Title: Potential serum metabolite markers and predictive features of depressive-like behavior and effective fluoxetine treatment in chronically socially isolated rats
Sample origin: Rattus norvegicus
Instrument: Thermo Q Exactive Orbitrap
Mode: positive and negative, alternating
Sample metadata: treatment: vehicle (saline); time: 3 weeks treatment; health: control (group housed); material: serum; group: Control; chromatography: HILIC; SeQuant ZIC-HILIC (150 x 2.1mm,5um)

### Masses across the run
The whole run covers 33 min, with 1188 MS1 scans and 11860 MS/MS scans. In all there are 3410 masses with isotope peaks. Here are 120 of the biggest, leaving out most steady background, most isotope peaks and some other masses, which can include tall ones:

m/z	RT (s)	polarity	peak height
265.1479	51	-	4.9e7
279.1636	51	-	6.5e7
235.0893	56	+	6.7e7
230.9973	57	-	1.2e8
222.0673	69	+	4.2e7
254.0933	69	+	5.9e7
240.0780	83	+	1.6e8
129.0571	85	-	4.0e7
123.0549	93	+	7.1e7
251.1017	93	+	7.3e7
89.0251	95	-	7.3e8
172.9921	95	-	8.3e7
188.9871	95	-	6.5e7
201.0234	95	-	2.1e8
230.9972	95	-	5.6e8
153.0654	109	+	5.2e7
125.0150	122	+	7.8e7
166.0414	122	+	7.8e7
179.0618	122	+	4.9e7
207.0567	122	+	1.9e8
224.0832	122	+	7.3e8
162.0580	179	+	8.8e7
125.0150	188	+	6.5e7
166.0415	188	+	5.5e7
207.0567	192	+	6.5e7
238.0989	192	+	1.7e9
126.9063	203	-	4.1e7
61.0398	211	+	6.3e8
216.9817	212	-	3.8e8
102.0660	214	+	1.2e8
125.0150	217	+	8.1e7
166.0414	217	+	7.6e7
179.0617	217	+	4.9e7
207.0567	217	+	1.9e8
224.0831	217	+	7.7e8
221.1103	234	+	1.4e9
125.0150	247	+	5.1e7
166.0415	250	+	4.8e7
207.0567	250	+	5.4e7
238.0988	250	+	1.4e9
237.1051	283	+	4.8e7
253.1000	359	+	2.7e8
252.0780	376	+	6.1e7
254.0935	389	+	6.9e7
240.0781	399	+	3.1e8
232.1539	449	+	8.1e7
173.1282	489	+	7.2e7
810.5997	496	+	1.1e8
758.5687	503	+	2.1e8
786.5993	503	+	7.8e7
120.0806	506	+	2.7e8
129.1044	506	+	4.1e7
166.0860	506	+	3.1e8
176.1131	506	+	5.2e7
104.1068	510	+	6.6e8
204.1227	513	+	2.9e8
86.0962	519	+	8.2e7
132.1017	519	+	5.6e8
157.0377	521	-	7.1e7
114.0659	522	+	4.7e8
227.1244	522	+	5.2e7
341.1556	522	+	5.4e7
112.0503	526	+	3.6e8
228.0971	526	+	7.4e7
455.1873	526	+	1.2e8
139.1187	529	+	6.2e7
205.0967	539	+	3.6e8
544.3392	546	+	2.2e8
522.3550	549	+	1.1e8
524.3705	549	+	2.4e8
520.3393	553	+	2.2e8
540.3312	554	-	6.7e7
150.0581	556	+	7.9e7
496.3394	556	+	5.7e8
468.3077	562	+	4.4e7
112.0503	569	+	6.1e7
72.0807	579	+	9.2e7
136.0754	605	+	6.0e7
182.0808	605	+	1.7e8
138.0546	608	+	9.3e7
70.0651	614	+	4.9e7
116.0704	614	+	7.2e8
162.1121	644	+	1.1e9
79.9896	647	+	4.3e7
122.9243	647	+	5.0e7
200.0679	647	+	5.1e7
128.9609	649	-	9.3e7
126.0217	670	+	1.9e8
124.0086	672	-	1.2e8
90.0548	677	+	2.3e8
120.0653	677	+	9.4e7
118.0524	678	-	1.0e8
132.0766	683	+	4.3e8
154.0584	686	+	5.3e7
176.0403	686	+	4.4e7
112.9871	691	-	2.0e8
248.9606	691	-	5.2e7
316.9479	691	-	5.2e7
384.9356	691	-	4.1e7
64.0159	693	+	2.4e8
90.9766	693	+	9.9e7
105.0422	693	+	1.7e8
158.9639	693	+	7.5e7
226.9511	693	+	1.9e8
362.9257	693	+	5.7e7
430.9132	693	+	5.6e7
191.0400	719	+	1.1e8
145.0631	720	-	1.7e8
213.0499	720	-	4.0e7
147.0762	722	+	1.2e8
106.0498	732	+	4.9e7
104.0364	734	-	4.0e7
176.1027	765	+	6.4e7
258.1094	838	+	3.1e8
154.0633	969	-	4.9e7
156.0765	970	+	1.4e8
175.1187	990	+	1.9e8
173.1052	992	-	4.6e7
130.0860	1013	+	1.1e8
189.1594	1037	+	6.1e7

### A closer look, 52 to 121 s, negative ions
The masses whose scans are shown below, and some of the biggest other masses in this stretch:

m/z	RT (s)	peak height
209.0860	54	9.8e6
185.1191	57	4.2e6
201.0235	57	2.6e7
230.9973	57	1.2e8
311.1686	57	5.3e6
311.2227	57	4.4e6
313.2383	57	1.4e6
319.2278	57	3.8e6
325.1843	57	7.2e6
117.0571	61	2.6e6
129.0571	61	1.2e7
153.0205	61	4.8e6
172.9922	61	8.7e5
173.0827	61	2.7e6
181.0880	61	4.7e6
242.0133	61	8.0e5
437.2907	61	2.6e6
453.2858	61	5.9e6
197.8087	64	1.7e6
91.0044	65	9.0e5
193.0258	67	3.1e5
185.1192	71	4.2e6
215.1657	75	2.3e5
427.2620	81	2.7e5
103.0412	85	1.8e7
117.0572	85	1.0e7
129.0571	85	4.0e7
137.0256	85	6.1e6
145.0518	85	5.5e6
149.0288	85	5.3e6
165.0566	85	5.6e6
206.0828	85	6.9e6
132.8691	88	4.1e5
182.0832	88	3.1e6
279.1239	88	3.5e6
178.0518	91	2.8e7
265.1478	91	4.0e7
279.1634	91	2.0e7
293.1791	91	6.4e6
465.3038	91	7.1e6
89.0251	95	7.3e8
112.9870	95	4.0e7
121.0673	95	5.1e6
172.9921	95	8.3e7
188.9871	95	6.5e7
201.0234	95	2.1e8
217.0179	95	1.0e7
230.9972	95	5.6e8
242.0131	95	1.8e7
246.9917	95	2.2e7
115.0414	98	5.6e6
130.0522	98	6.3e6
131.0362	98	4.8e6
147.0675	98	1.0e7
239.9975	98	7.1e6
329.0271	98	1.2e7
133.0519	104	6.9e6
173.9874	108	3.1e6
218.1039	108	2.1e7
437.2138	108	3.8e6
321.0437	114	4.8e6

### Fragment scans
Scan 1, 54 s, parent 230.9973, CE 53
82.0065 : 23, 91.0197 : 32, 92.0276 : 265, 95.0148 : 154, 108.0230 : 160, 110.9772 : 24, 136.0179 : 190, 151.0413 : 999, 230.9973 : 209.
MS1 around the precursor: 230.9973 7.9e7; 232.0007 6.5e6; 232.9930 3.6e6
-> Precursor loses SO3 to 151.0413. Peaks explained: 151.0413 C8H7O3-, 95.0148 C5H3O2-. Tentative composition C8H7O6S-. Estimated probability 0.89.
Structure candidates for C8H8O6S [M-H]-, most likely first:
- 0.19 methyl-4-hydroxybenzoate O-sulfate, COC(=O)c1ccc(OS(=O)(=O)O)cc1
- 0.04 Vanillin-4-sulfate, COc1cc(C=O)ccc1OS(=O)(=O)O
- 0.77 not listed

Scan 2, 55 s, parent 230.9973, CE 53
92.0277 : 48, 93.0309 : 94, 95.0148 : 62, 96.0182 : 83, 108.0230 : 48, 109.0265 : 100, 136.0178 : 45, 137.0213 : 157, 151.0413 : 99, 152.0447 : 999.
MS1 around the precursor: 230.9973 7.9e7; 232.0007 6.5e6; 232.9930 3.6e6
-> Tentative composition C8H7O6S-. Much of the strong signal is not assigned to this ion.

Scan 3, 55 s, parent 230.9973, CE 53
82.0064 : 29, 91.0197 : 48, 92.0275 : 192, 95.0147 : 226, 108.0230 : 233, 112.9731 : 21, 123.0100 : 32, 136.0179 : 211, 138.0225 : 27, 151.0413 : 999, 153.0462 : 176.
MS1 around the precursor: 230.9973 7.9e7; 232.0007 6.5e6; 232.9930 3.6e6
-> Precursor loses SO3 to 151.0413. Peaks explained: 151.0413 C8H7O3-, 95.0147 C5H3O2-. Tentative composition C8H7O6S-. Estimated probability 0.89.
Structure candidates for C8H8O6S [M-H]-, most likely first:
- 0.19 methyl-4-hydroxybenzoate O-sulfate, COC(=O)c1ccc(OS(=O)(=O)O)cc1
- 0.04 Vanillin-4-sulfate, COc1cc(C=O)ccc1OS(=O)(=O)O
- 0.77 not listed

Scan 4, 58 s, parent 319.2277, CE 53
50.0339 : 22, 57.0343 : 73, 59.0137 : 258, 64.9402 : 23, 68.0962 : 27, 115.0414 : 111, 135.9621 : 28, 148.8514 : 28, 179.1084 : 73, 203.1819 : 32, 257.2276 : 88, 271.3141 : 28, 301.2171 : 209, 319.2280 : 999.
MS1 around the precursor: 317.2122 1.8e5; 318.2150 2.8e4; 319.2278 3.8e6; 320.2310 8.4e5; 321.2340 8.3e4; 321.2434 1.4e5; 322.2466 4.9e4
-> Peaks explained: 257.2276 C19H29-, 59.0137 C2H3O2-. A weak lead: FA 20:4;O, C20H32O3, [M-H]-. Estimated probability 0.60.

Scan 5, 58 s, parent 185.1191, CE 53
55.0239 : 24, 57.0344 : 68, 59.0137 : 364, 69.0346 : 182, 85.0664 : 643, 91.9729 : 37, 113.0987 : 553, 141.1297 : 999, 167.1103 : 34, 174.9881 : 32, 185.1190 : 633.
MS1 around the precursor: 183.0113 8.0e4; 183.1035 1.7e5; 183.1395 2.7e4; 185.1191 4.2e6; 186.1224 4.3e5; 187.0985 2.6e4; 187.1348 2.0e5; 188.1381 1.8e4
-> Precursor loses CO2 to 141.1297.

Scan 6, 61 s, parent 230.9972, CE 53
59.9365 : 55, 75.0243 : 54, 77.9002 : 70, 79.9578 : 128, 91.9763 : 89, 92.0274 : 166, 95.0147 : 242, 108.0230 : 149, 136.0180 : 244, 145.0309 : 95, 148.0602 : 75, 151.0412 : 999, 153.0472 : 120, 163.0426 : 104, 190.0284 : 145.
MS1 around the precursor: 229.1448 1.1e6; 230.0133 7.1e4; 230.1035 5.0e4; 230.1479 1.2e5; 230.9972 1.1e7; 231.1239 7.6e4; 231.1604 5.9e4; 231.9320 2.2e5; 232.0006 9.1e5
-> Precursor loses SO3 to 151.0412. Peaks explained: 151.0412 C8H7O3-, 95.0147 C5H3O2-. Tentative composition C8H7O6S-. Estimated probability 0.89.
Structure candidates for C8H8O6S [M-H]-, most likely first:
- 0.18 methyl-4-hydroxybenzoate O-sulfate, COC(=O)c1ccc(OS(=O)(=O)O)cc1
- 0.04 Vanillin-4-sulfate, COc1cc(C=O)ccc1OS(=O)(=O)O
- 0.78 not listed

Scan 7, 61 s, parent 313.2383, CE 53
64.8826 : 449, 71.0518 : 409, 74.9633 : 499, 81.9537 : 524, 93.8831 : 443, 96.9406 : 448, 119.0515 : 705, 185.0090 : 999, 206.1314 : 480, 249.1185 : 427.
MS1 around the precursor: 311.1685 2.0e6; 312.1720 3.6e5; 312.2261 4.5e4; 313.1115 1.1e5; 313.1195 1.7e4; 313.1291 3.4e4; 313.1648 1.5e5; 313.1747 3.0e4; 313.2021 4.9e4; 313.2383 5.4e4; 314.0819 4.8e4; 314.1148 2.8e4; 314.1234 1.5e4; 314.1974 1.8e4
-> Tentative composition C18H33O4-. Much of the strong signal is not assigned to this ion. The spectrum may be mixed.

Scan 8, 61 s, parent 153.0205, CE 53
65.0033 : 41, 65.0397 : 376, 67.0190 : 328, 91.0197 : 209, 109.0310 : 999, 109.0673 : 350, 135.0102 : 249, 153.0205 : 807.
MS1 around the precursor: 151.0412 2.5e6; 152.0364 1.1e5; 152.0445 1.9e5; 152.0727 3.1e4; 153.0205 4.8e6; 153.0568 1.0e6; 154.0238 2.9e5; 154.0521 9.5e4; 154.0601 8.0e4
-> Precursor loses H2O to 135.0102, CO2 to 109.0310. Peaks explained: 67.0190 C4H3O-, 65.0397 C5H5-. Likely formula C7H6O4 ([M-H]-, ion C7H5O4-).

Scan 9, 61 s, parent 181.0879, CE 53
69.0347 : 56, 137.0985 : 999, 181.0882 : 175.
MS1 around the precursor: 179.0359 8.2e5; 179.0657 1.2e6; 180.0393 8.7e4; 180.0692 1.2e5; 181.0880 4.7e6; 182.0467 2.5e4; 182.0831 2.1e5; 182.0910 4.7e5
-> Precursor loses CO2 to 137.0985.

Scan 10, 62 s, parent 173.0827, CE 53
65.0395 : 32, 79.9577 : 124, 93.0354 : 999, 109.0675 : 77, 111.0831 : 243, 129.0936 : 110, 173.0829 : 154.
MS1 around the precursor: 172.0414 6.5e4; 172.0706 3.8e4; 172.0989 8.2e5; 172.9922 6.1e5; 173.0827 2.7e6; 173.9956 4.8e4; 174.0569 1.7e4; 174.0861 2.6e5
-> Precursor loses CO2 to 129.0936. Likely formula C8H14O4 ([M-H]-, ion C8H13O4-). Estimated probability 0.75.

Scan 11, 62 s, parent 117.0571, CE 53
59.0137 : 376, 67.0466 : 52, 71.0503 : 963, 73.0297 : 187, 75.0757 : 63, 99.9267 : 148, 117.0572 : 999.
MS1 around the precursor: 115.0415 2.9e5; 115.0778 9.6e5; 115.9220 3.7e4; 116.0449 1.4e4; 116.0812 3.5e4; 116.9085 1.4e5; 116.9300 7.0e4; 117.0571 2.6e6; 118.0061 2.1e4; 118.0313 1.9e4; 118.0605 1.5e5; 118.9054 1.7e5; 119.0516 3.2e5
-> Unknown.

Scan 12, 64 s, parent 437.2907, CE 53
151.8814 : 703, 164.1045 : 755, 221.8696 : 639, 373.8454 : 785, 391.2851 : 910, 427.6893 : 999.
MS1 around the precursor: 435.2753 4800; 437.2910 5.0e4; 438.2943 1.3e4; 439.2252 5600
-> Tentative composition C25H41O6-. Much of the strong signal is not assigned to this ion.

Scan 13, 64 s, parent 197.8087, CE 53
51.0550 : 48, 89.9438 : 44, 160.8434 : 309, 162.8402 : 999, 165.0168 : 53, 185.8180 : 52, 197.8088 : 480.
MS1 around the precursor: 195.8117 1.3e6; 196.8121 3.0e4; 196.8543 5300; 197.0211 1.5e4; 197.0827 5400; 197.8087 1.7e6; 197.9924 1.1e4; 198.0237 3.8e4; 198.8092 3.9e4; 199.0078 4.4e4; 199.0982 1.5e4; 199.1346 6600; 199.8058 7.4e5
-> Reads as inorganic or metal-containing ion. Estimated probability 0.80.

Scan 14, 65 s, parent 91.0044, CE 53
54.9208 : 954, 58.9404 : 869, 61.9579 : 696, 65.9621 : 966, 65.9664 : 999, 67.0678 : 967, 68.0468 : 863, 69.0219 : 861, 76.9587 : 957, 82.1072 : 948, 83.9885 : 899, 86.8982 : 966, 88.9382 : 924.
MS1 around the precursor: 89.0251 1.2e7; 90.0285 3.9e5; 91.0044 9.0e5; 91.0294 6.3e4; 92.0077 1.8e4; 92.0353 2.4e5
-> Reads as inorganic or metal-containing ion. Estimated probability 0.65.

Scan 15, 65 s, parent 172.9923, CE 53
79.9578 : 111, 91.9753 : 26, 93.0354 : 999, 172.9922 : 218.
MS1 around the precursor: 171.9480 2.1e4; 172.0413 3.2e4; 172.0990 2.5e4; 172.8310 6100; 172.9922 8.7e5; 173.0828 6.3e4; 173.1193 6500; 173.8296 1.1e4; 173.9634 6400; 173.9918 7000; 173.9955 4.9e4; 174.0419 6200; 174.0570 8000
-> Precursor loses SO3 to 93.0354. Likely formula C6H6O4S ([M-H]-, ion C6H5O4S-). Estimated probability 0.87.
Structure candidates for C6H6O4S [M-H]-, most likely first:
- 0.20 O-phenolsulfonic acid, O=S(=O)(O)c1ccccc1O
- 0.18 Phenylsulfate, O=S(=O)(O)Oc1ccccc1
- 0.09 Phenolsulfonic acid, O=S(=O)(O)c1ccc(O)cc1
- 0.09 m-Phenolsulfonic acid, O=S(=O)(O)c1cccc(O)c1
- 0.08 4-oxocyclohexa-1,5-diene-1-sulfonic acid, O=C1C=CC(S(=O)(=O)O)=CC1
- 0.36 not listed

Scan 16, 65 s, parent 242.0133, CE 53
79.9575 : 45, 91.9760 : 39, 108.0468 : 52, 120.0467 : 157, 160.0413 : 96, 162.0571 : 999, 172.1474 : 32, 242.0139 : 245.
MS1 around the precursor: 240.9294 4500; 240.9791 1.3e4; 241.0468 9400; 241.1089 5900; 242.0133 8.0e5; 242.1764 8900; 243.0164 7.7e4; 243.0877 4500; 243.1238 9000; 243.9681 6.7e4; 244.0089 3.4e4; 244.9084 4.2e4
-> Precursor loses SO3 to 162.0571. Assigned product ions: 162.0571 C9H8NO2-, 160.0413 C9H6NO2-, 120.0467 C7H6NO-, 108.0468 C6H6NO-. Likely formula C9H9NO5S ([M-H]-, ion C9H8NO5S-). Estimated probability 0.87. Class: Organic sulfuric acids and derivatives.
Structure candidates for C9H9NO5S [M-H]-, most likely first:
- 0.14 O=C1CCc2c(cccc2OS(=O)(=O)O)N1 (in silico)
- 0.03 O=C1CCc2cccc(OS(=O)(=O)O)c2N1 (in silico)
- 0.83 not listed

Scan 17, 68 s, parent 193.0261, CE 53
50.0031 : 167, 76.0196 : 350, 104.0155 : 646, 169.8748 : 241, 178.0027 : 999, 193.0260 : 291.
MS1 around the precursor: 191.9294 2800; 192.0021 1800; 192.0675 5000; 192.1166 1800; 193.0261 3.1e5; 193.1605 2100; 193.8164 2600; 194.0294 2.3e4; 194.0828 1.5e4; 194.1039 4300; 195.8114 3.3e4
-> Likely formula C8H6N2O4 ([M-H]-, ion C8H5N2O4-). Estimated probability 0.78.

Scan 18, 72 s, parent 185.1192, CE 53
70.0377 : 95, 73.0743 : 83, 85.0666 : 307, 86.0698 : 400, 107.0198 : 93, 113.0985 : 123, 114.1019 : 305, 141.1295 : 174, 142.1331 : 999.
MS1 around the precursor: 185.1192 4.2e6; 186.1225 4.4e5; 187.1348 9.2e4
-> Precursor loses CO2 to 141.1295.

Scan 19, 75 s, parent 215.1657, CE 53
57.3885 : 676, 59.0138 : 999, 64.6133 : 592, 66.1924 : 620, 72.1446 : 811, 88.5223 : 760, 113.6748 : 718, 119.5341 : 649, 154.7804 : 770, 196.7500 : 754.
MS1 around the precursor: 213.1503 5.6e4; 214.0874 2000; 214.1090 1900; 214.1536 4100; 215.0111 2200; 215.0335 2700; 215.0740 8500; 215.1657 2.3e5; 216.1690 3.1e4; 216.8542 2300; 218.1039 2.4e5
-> Composition C12H23O3-; not identified further. May be an in-source fragment. Much of the strong signal is not assigned to this ion.

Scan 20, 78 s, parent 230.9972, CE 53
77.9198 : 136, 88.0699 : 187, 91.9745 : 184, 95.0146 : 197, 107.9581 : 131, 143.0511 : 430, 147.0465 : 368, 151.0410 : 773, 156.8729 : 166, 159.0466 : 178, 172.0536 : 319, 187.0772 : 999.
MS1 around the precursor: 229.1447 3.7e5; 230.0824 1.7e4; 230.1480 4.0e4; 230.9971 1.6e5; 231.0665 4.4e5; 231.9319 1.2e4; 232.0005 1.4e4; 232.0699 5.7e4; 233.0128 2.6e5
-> Precursor loses SO3 to 151.0410. The spectrum may be mixed.

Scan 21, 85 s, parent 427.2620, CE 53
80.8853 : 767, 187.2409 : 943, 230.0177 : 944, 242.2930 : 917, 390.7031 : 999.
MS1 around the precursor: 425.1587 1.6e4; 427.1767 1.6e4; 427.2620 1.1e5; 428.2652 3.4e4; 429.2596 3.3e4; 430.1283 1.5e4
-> Tentative composition C24H40ClO4-. This ion alone may not settle the call. Much of the strong signal is not assigned to this ion.

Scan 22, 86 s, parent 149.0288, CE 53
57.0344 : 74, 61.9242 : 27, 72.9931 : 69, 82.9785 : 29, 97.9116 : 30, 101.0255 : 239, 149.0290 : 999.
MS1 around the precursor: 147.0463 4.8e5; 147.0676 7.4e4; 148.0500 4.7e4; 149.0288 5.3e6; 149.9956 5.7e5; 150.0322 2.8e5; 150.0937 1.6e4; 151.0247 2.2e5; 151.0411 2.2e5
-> Precursor loses CH4S to 101.0255. Assigned product ions: 101.0255 C4H5O3-, 72.9931 C2HO3-, 57.0344 C3H5O-. Likely formula C5H10O3S ([M-H]-, ion C5H9O3S-). Estimated probability 0.84.
Structure candidates for C5H10O3S [M-H]-, most likely first:
- 0.31 2-hydroxy-4-(methylthio)butanoate, CSCCC(O)C(=O)O
- 0.05 4-hydroxy-3-methylsulfanylbutanoic acid, CSC(CO)CC(=O)O
- 0.64 not listed

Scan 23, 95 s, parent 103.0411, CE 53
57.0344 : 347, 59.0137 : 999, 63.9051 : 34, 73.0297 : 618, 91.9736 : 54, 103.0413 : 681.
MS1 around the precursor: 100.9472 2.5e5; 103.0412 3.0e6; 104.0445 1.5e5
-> Unassigned.

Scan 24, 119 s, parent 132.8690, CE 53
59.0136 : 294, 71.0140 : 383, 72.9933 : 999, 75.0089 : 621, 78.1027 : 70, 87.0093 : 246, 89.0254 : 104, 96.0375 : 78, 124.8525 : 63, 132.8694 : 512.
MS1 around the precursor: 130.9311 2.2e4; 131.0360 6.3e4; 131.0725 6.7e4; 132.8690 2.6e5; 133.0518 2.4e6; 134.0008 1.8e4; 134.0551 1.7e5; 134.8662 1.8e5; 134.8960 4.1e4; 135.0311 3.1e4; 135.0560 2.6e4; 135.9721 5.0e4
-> No annotation. The spectrum may be mixed.

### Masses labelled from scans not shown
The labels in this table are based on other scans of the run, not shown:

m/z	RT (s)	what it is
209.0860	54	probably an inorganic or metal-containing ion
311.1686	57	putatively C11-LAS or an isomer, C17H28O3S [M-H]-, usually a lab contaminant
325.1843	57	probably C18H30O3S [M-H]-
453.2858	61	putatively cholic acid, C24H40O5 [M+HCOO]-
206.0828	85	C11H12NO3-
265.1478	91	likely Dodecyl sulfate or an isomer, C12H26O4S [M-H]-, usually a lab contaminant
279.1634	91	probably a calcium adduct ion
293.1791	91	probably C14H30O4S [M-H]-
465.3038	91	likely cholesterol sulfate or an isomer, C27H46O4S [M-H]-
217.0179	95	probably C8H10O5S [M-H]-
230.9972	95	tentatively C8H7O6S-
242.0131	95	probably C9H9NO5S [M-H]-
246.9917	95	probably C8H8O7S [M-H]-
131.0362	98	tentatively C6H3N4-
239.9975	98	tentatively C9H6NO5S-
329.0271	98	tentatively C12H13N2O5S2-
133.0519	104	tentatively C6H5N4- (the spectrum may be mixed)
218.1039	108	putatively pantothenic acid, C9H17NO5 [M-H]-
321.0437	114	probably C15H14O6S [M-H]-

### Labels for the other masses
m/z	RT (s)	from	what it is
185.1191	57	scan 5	not assigned
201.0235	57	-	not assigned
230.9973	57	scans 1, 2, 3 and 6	tentatively C8H7O6S-
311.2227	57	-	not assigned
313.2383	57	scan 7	tentatively C18H33O4- (the spectrum may be mixed)
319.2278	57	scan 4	tentatively FA 20:4;O, C20H32O3 [M-H]-
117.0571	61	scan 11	not assigned
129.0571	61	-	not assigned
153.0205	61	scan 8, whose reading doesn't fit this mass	not assigned
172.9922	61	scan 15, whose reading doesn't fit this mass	not assigned
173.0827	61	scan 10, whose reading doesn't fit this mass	not assigned
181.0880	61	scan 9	not assigned
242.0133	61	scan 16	probably C9H9NO5S [M-H]-
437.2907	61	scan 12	tentatively C25H41O6- (the spectrum may be mixed)
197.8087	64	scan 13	probably an inorganic or metal-containing ion
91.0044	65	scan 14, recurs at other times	probably an inorganic or metal-containing ion (perhaps background, or a peak's tail)
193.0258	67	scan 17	probably C8H6N2O4 [M-H]-
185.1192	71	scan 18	not assigned
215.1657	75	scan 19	probably C12H23O3- (the spectrum may be mixed)
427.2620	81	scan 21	tentatively C24H40ClO4- (the spectrum may be mixed)
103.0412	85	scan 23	not assigned
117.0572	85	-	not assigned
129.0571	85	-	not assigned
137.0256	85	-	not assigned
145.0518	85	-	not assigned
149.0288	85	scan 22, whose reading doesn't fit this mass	not assigned
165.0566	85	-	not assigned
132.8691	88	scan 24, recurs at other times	not assigned (perhaps background, or a peak's tail)
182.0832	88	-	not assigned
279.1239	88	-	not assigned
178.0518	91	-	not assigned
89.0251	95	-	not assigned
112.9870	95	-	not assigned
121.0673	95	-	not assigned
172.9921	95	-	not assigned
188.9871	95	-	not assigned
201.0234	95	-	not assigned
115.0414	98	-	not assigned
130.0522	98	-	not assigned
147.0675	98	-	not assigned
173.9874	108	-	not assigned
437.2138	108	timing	probably [2M-H]- of the molecule that gives 218.1039 (putatively pantothenic acid)

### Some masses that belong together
- At 108 s, 2 masses probably come from one molecule, putatively pantothenic acid (C9H17NO5): 218.1039 [M-H]- and 437.2138 [2M-H]-.